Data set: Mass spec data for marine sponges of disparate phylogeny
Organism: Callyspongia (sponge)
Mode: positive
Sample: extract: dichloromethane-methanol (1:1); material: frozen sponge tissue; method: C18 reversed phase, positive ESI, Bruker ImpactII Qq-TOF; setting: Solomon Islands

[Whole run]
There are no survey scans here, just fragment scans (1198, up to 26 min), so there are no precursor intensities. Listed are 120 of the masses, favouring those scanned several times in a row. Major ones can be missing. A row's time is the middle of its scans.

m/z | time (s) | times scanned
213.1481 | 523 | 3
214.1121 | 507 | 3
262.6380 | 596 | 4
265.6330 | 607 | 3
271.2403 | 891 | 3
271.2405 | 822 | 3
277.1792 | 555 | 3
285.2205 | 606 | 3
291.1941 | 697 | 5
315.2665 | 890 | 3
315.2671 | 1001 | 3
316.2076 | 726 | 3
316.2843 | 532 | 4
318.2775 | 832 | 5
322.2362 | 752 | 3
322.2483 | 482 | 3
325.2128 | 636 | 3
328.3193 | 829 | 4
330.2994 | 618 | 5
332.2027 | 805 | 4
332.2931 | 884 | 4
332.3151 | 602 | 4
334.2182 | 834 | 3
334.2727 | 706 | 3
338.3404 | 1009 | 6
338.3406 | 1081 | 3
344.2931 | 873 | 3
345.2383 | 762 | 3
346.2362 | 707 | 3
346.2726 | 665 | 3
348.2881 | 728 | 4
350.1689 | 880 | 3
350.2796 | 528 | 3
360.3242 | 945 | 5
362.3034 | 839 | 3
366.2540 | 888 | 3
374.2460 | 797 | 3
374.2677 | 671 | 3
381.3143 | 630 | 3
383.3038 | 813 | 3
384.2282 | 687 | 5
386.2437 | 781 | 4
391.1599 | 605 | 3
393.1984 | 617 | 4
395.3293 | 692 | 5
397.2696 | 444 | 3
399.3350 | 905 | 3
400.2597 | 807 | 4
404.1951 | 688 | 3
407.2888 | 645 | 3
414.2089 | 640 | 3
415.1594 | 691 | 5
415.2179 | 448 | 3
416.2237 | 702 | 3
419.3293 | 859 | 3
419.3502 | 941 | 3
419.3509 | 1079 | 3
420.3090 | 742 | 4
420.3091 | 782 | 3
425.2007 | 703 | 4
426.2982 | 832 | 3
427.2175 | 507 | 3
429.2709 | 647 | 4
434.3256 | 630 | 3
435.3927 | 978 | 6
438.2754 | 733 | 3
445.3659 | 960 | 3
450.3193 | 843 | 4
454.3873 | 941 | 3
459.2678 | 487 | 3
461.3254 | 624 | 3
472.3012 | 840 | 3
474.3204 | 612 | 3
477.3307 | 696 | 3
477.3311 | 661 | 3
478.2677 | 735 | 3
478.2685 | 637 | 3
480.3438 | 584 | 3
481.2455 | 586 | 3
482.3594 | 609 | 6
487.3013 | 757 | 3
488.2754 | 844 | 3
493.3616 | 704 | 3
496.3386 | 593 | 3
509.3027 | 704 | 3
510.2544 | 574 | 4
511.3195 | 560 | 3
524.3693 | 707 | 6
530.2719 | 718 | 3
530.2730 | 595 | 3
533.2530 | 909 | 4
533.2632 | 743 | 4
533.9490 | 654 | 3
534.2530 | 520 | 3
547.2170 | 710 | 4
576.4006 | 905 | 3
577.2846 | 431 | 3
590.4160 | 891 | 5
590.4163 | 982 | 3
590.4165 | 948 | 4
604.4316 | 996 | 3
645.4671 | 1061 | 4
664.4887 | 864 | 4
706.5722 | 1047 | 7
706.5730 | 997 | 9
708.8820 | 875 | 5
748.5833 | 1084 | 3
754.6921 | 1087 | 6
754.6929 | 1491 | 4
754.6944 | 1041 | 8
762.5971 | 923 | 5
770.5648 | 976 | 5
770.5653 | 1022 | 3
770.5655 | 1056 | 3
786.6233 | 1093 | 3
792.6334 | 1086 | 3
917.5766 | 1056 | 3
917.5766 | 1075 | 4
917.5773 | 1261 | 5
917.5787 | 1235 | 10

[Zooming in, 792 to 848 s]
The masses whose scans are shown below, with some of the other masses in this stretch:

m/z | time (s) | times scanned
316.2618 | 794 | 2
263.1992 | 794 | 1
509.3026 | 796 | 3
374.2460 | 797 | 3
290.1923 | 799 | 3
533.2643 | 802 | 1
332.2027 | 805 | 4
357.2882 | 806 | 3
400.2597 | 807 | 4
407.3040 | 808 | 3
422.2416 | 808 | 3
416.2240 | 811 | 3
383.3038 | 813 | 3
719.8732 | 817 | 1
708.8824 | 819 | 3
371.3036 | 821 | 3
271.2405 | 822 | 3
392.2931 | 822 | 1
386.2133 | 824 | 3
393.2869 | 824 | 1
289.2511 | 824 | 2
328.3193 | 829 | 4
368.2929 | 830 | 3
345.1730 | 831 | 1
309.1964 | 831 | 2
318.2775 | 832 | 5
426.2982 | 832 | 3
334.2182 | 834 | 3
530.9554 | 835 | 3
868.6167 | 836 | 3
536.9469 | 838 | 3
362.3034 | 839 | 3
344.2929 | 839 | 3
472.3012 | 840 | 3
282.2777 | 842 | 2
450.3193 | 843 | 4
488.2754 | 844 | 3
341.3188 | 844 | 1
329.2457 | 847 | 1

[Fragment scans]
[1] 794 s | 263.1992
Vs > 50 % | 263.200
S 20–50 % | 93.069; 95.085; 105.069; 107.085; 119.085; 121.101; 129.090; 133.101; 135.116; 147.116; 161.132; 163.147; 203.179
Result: Composition C17H27O2+; not identified further. Confidence 1.00.
Assigned peaks:
263.200 C17H27O2+ (precursor)
203.179 C15H23+ (C2H4O2 lost)
163.147 C12H19+
161.132 C12H17+
147.116 C11H15+
135.116 C10H15+
133.101 C10H13+
129.090 C7H13O2+
121.101 C9H13+
119.085 C9H11+
107.085 C8H11+
105.069 C8H9+
95.085 C7H11+
93.069 C7H9+

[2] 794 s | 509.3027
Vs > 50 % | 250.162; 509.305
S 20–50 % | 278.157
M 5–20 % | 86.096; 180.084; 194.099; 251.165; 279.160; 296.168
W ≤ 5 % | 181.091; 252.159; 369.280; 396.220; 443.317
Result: Small ions: 86.096 C5H12N+. Formula candidates: C27H45N2O5S+ 0.38. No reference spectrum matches.

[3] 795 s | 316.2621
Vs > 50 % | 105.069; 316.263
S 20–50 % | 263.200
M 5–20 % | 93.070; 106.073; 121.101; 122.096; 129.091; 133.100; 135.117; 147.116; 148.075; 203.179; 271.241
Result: Mass differences fit CH3NO to 271.241. Small ions: 147.116 C11H15+, 135.117 C10H15+, 133.100 C10H13+, 122.096 C8H12N+, 121.101 C9H13+, 105.069 C8H9+, 93.070 C7H9+. Formula: undetermined. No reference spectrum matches.

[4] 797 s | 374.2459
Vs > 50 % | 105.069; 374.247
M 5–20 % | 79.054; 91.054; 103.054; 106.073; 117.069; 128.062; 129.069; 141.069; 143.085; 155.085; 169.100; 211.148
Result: Composition C26H32NO+; not identified further. Confidence 0.98.
Assigned peaks:
374.247 C26H32NO+ (precursor)
211.148 C16H19+
169.100 C13H13+
155.085 C12H11+
143.085 C11H11+
141.069 C11H9+
129.069 C10H9+
117.069 C9H9+
105.069 C8H9+
103.054 C8H7+
91.054 C7H7+
79.054 C6H7+

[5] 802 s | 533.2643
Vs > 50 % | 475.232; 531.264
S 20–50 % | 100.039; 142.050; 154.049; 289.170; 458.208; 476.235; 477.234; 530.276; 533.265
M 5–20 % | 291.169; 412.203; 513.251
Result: Small ions: 142.050 C6H8NO3+, 100.039 C4H6NO2+. Formula: undetermined. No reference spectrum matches.

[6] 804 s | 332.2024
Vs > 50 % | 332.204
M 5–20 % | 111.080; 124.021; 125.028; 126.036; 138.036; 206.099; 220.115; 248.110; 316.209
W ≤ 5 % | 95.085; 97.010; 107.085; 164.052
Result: Best ion formula, uncertain: C20H30NOS+. Confidence 0.58.
Assigned peaks:
332.204 C20H30NOS+ (precursor)
248.110 C14H18NOS+ (C6H12 lost)
220.115 C13H18NS+
206.099 C12H16NS+
164.052 C9H10NS+
138.036 C7H8NS+
126.036 C6H8NS+
125.028 C6H7NS+•
124.021 C6H6NS+
111.080 C7H11O+
107.085 C8H11+
97.010 C5H5S+
95.085 C7H11+

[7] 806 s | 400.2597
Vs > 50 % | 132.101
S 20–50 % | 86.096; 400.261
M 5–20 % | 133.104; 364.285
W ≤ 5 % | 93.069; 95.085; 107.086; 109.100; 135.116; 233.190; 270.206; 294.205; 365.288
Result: Small ions: 86.096 C5H12N+. Possible markers: 86.096 (leucine or isoleucine immonium). Formula candidates: C21H39NO4P+ 0.87. If right, neutral C21H38NO4P, [M+H]+. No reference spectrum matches.

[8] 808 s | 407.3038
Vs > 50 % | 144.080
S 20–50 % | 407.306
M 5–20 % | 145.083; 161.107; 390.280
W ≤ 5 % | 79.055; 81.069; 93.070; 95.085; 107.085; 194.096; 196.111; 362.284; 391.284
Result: Ion C27H39N2O+, likely [M+H]+ of C27H38N2O; structure open. Confidence 0.97. Class: Indoles and derivatives.
Assigned peaks:
407.306 C27H39N2O+ (precursor)
390.280 C27H36NO+ (NH3 lost)
362.284 C26H36N+ (CH3NO lost)
161.107 C10H13N2+
144.080 C10H10N+

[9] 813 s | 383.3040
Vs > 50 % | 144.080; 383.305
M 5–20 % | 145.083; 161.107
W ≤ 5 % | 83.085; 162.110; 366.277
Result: Ion C25H39N2O+, likely [M+H]+ of C25H38N2O; structure open. Confidence 0.96. Class: Indoles and derivatives.
Assigned peaks:
383.305 C25H39N2O+ (precursor)
161.107 C10H13N2+
144.080 C10H10N+

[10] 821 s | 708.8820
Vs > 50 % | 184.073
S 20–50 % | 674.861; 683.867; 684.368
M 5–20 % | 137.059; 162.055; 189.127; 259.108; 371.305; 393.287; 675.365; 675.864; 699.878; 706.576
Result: Formula candidates: C16H13BrF2KN2O20+ 0.08. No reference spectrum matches.

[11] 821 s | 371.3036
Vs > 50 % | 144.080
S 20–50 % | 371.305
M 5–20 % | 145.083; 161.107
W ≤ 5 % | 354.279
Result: [M+H]+, C24H38N2O, C(CCCCCC)CCCCCCC(=O)NCCc1c[nH]c2ccccc12, tryptamine-C14:0 [level 2] The spectrum does not place double bonds or branches.
Assigned peaks:
371.305 C24H39N2O+ (precursor)
354.279 C24H36NO+ (NH3 lost)
161.107 C10H13N2+
144.080 C10H10N+

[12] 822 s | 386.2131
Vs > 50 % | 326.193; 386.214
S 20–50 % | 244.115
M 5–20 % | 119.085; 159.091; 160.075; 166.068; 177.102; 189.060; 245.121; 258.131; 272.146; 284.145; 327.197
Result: Mass differences fit C2H4O2 to 326.193. Small ions: 159.091 C10H11N2+, 119.085 C9H11+. Formula: undetermined. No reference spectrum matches.

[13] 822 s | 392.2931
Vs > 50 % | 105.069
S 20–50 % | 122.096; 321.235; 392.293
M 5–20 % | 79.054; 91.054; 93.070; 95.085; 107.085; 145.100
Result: Best ion formula, uncertain: C27H38NO+. Confidence 0.89. Class: Fatty Acyls.
Assigned peaks:
392.293 C27H38NO+ (precursor)
145.100 C11H13+
122.096 C8H12N+
107.085 C8H11+
105.069 C8H9+
95.085 C7H11+
93.070 C7H9+
91.054 C7H7+
79.054 C6H7+

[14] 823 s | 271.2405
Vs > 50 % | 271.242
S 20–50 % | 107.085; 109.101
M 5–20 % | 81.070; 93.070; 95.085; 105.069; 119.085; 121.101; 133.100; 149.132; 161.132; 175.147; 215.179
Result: Composition C20H31+; not identified further. Confidence 1.00.
Assigned peaks:
271.242 C20H31+ (precursor)
215.179 C16H23+ (C4H8 lost)
175.147 C13H19+ (C7H12 lost)
161.132 C12H17+
149.132 C11H17+
133.100 C10H13+
121.101 C9H13+
119.085 C9H11+
109.101 C8H13+
107.085 C8H11+
105.069 C8H9+
95.085 C7H11+
93.070 C7H9+
81.070 C6H9+

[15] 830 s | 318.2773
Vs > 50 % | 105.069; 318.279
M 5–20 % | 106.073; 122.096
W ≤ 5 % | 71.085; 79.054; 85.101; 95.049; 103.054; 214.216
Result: Composition C21H36NO+; not identified further. Confidence 1.00. Class: Fatty Acyls.
Assigned peaks:
318.279 C21H36NO+ (precursor)
122.096 C8H12N+
105.069 C8H9+
103.054 C8H7+
79.054 C6H7+

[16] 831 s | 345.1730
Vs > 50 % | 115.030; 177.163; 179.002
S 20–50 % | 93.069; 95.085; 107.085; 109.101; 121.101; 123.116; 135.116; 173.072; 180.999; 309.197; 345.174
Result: Mass differences fit HCl to 309.197. Small ions: 135.116 C10H15+, 123.116 C9H15+, 121.101 C9H13+, 109.101 C8H13+, 107.085 C8H11+, 95.085 C7H11+, 93.069 C7H9+. Formula candidates: C19H31Cl2O+ 0.12. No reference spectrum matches.

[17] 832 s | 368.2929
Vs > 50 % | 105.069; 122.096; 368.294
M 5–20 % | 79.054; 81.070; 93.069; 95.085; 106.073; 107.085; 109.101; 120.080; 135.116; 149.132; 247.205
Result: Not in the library, but it fragments like FA 18:3 amide of phenethylamine offset by -14.0157 = -CH2. That gives C25H37NO ([M+H]+). Reads as one CH2 fewer (demethylated form or lower homolog). The formula is firmer than the structure.
Assigned peaks:
368.294 C25H38NO+ (precursor)
247.205 C17H27O+
149.132 C11H17+
135.116 C10H15+
122.096 C8H12N+
120.080 C8H10N+
109.101 C8H13+
107.085 C8H11+
105.069 C8H9+
95.085 C7H11+
93.069 C7H9+
81.070 C6H9+
79.054 C6H7+

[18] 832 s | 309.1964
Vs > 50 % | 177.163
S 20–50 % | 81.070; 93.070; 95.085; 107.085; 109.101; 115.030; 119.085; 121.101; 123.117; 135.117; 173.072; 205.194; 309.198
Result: Formula only (level 4): ion C19H30ClO+; adduct uncertain.
Assigned peaks:
309.198 C19H30ClO+ (precursor)
205.194 C15H25+
177.163 C13H21+
173.072 C9H14ClO+
135.117 C10H15+
123.117 C9H15+
121.101 C9H13+
119.085 C9H11+
115.030 C6H8Cl+
109.101 C8H13+
107.085 C8H11+
95.085 C7H11+
93.070 C7H9+
81.070 C6H9+

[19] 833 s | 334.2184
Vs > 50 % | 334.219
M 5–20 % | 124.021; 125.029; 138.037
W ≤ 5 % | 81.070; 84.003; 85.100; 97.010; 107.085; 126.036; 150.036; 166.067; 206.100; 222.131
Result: Best ion formula, uncertain: C20H32NOS+. Confidence 0.68.
Assigned peaks:
334.219 C20H32NOS+ (precursor)
222.131 C13H20NS+
206.100 C12H16NS+
150.036 C8H8NS+
138.037 C7H8NS+
125.029 C6H7NS+•
124.021 C6H6NS+
107.085 C8H11+
97.010 C5H5S+
85.100 C6H13+
81.070 C6H9+

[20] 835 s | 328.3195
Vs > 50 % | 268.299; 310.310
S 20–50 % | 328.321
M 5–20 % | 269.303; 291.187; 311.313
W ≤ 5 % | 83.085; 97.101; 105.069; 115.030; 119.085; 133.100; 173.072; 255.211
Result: Ion C20H42NO2+, likely [M+H]+ of C20H41NO2; structure open. Confidence 0.81.
Assigned peaks:
328.321 C20H42NO2+ (precursor)
310.310 C20H40NO+ (H2O lost)
268.299 C18H38N+ (C2H4O2 lost)
97.101 C7H13+
Ranked candidates for C20H41NO2 [M+H]+:
N-[(2S,3R)-3-hydroxyoctadecan-2-yl]acetamide, CCCCCCCCCCCCCCCC(O)C(C)NC(C)=O, p=10%
N-(18-hydroxyoctadecyl)acetamide, CC(=O)NCCCCCCCCCCCCCCCCCCO, p=7%
NAE 18:0, CCCCCCCCCCCCCCCCCC(=O)NCCO, p=4%
not listed, p=79%

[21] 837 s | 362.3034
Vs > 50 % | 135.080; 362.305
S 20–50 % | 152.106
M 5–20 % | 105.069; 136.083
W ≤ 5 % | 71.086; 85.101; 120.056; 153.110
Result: Composition C23H40NO2+; not identified further. Confidence 1.00. Class: Phenol ethers.
Assigned peaks:
362.305 C23H40NO2+ (precursor)
152.106 C9H14NO+
135.080 C9H11O+
105.069 C8H9+

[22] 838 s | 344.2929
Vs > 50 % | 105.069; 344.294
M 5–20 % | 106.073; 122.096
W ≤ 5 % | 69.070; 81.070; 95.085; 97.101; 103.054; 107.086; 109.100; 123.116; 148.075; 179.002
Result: Ion C23H38NO+, likely [M+H]+ of C23H37NO; structure open. Confidence 0.72.
Assigned peaks:
344.294 C23H38NO+ (precursor)
148.075 C9H10NO+
123.116 C9H15+
122.096 C8H12N+
109.100 C8H13+
105.069 C8H9+
103.054 C8H7+
95.085 C7H11+
69.070 C5H9+

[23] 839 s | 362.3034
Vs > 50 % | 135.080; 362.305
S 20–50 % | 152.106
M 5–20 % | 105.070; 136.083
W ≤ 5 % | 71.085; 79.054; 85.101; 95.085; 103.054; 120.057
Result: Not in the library, but it fragments like phenylethylamide 331 (CCCCCCCCCCCCCC(=O)NCCc1ccccc1) offset by +30.0106 = +CH2O. Formula C23H39NO2, [M+H]+.
Assigned peaks:
362.305 C23H40NO2+ (precursor)
152.106 C9H14NO+
135.080 C9H11O+
105.070 C8H9+
103.054 C8H7+
95.085 C7H11+

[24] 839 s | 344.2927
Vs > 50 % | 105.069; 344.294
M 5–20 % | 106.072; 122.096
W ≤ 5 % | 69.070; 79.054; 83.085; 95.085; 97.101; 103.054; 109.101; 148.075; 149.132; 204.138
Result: Level 3: related to FA 16:1 amide of phenethylamine, with -CH2 (-14.0157 Da). Likely C23H37NO, observed as [M+H]+. Probably one CH2 fewer (demethylated form or lower homolog); the site is not known. The link is tentative.
Assigned peaks:
344.294 C23H38NO+ (precursor)
204.138 C13H18NO+
149.132 C11H17+
148.075 C9H10NO+
122.096 C8H12N+
109.101 C8H13+
105.069 C8H9+
103.054 C8H7+
97.101 C7H13+
95.085 C7H11+
83.085 C6H11+
79.054 C6H7+
69.070 C5H9+

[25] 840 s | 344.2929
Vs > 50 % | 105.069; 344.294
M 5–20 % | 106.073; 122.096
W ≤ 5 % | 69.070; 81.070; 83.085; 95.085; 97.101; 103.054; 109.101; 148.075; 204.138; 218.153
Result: Level 3: related to the [M+H-H2O]+ ion of 3-hydroxytetradecanoyl phenethylamine, CCCCCCCCCCCC(O)CC(=O)NCCc1ccccc1, with +CH2 (+14.0157 Da). That gives C23H38NO+. Suggests one more CH2 (methylated form or homolog). The link is tentative.
Assigned peaks:
344.294 C23H38NO+ (precursor)
218.153 C14H20NO+
204.138 C13H18NO+
148.075 C9H10NO+
122.096 C8H12N+
109.101 C8H13+
105.069 C8H9+
103.054 C8H7+
97.101 C7H13+
95.085 C7H11+
83.085 C6H11+
81.070 C6H9+
69.070 C5H9+

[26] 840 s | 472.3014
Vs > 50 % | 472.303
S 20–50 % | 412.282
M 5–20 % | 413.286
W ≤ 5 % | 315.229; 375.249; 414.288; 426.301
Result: Ion C26H43NNaO5+, likely [M+Na]+ of C26H43NO5; structure open. Confidence 0.98.

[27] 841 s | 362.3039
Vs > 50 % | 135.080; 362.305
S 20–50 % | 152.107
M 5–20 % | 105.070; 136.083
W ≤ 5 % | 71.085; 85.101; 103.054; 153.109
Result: Composition C23H40NO2+; not identified further. Confidence 1.00. Class: Phenol ethers.
Assigned peaks:
362.305 C23H40NO2+ (precursor)
152.107 C9H14NO+
135.080 C9H11O+
105.070 C8H9+

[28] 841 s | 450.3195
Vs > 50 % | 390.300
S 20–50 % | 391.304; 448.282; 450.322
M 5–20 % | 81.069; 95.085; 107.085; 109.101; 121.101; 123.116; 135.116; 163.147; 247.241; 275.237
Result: Elutes with scan 26, and together they fit one molecule, C26H43NO5, as [M+Na]+ there and [M+H]+ here. That would make the ion C26H44NO5+.
Assigned peaks:
450.322 C26H44NO5+ (precursor)
390.300 C24H40NO3+ (C2H4O2 lost)
275.237 C19H31O+
247.241 C18H31+
163.147 C12H19+
135.116 C10H15+
123.116 C9H15+
121.101 C9H13+
109.101 C8H13+
107.085 C8H11+
95.085 C7H11+
81.069 C6H9+

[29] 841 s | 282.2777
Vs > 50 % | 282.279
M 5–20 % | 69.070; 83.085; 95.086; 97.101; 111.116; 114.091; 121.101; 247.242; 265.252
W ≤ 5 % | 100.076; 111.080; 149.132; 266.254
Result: Composition C18H36NO+; not identified further. Confidence 1.00. Class: Fatty Acyls. Possibly formed in the source.
Assigned peaks:
282.279 C18H36NO+ (precursor)
265.252 C18H33O+ (NH3 lost)
247.242 C18H31+ (H2O + NH3 lost)
149.132 C11H17+
121.101 C9H13+
114.091 C6H12NO+
111.116 C8H15+
111.080 C7H11O+
100.076 C5H10NO+
97.101 C7H13+
95.086 C7H11+
83.085 C6H11+
69.070 C5H9+

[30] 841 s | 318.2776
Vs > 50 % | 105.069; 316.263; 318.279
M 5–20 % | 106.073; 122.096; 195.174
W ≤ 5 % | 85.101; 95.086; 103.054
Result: Composition C21H36NO+; not identified further. Confidence 1.00. Class: Fatty Acyls.
Assigned peaks:
318.279 C21H36NO+ (precursor)
195.174 C13H23O+
122.096 C8H12N+
105.069 C8H9+
103.054 C8H7+
95.086 C7H11+
85.101 C6H13+

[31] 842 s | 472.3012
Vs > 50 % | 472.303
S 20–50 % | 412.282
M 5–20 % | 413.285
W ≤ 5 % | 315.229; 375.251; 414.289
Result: Ion C26H43NNaO5+, likely [M+Na]+ of C26H43NO5; structure open. Confidence 0.98.

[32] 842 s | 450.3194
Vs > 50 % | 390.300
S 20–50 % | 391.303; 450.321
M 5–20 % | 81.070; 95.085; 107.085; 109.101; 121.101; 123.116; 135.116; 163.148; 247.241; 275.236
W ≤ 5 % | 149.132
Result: Comes out with scan 26, and together they fit one molecule, C26H43NO5, as [M+Na]+ there and [M+H]+ here. So this ion is probably C26H44NO5+.
Assigned peaks:
450.321 C26H44NO5+ (precursor)
390.300 C24H40NO3+ (C2H4O2 lost)
275.236 C19H31O+
247.241 C18H31+
163.148 C12H19+
149.132 C11H17+
135.116 C10H15+
123.116 C9H15+
121.101 C9H13+
109.101 C8H13+
107.085 C8H11+
95.085 C7H11+
81.070 C6H9+

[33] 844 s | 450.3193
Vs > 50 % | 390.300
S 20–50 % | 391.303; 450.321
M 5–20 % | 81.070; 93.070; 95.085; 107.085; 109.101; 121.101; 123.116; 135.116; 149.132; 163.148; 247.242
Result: Appears at about the same time as scan 26, and the two masses fit one molecule, C26H43NO5, as [M+Na]+ there and [M+H]+ here. That would make the ion C26H44NO5+.
Assigned peaks:
450.321 C26H44NO5+ (precursor)
390.300 C24H40NO3+ (C2H4O2 lost)
247.242 C18H31+
163.148 C12H19+
149.132 C11H17+
135.116 C10H15+
123.116 C9H15+
121.101 C9H13+
109.101 C8H13+
107.085 C8H11+
95.085 C7H11+
93.070 C7H9+
81.070 C6H9+

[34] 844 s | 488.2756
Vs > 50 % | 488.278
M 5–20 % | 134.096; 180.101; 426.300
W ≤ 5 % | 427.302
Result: Appears at about the same time as scan 26, and the two masses fit one molecule, C26H43NO5, as [M+Na]+ there and [M+K]+ here. So this ion is probably C26H43KNO5+.
Assigned peaks:
488.278 C26H43KNO5+ (precursor)
180.101 C10H14NO2+
134.096 C9H12N+

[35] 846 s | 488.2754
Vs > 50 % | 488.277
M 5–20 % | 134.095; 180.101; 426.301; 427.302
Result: Elutes with scan 26, and the two masses fit one molecule, C26H43NO5, as [M+Na]+ there and [M+K]+ here. So this ion is probably C26H43KNO5+.
Assigned peaks:
488.277 C26H43KNO5+ (precursor)
180.101 C10H14NO2+
134.095 C9H12N+

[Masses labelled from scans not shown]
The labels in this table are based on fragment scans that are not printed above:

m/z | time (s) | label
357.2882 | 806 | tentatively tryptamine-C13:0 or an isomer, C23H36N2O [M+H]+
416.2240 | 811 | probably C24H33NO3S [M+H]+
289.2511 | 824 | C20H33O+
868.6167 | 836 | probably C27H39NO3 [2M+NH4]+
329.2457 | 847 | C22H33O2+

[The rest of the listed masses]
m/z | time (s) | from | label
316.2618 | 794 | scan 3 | no label
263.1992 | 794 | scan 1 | C17H27O2+
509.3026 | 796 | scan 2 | no label
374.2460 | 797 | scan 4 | C26H32NO+
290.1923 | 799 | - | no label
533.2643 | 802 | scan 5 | no label
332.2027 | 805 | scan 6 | tentatively C20H30NOS+
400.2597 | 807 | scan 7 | no label
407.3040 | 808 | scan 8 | probably C27H38N2O [M+H]+
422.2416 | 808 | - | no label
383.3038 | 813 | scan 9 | probably C25H38N2O [M+H]+
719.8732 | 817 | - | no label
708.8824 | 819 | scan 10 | no label
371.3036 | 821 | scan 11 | putatively tryptamine-C14:0 or an isomer, C24H38N2O [M+H]+
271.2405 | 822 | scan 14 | C20H31+
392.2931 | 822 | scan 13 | tentatively C27H38NO+
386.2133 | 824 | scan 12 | no label
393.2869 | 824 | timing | probably [M+Na]+ of the molecule that gives 371.3036 (putatively tryptamine-C14:0 or an isomer)
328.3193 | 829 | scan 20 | probably C20H41NO2 [M+H]+
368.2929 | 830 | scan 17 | probably C25H37NO [M+H]+
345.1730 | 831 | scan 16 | no label
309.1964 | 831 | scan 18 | C19H30ClO+
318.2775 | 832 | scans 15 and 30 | C21H36NO+
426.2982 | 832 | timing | probably [M+H]+ of the molecule that gives 868.6167 (C27H39NO3)
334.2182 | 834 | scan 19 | tentatively C20H32NOS+
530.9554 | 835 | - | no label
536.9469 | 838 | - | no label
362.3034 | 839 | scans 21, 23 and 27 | probably C23H39NO2 [M+H]+
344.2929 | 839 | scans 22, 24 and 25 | probably C23H37NO [M+H]+
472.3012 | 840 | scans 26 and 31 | probably C26H43NO5 [M+Na]+
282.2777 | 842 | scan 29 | C18H36NO+
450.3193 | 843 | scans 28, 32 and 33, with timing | probably [M+H]+ of the molecule that gives 472.3012 (C26H43NO5)
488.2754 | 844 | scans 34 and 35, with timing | probably [M+K]+ of the molecule that gives 472.3012 (C26H43NO5)
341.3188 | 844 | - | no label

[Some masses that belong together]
- At 821 s, 2 masses probably come from one molecule, putatively tryptamine-C14:0 or an isomer (C24H38N2O): 371.3036 [M+H]+ and 393.2869 [M+Na]+.
- At 836 s, 2 masses probably come from one molecule, C27H39NO3: 868.6167 [2M+NH4]+ and 426.2982 [M+H]+.
- At 840 s, 3 masses probably come from one molecule, C26H43NO5: 472.3012 [M+Na]+, 450.3193 [M+H]+ and 488.2754 [M+K]+.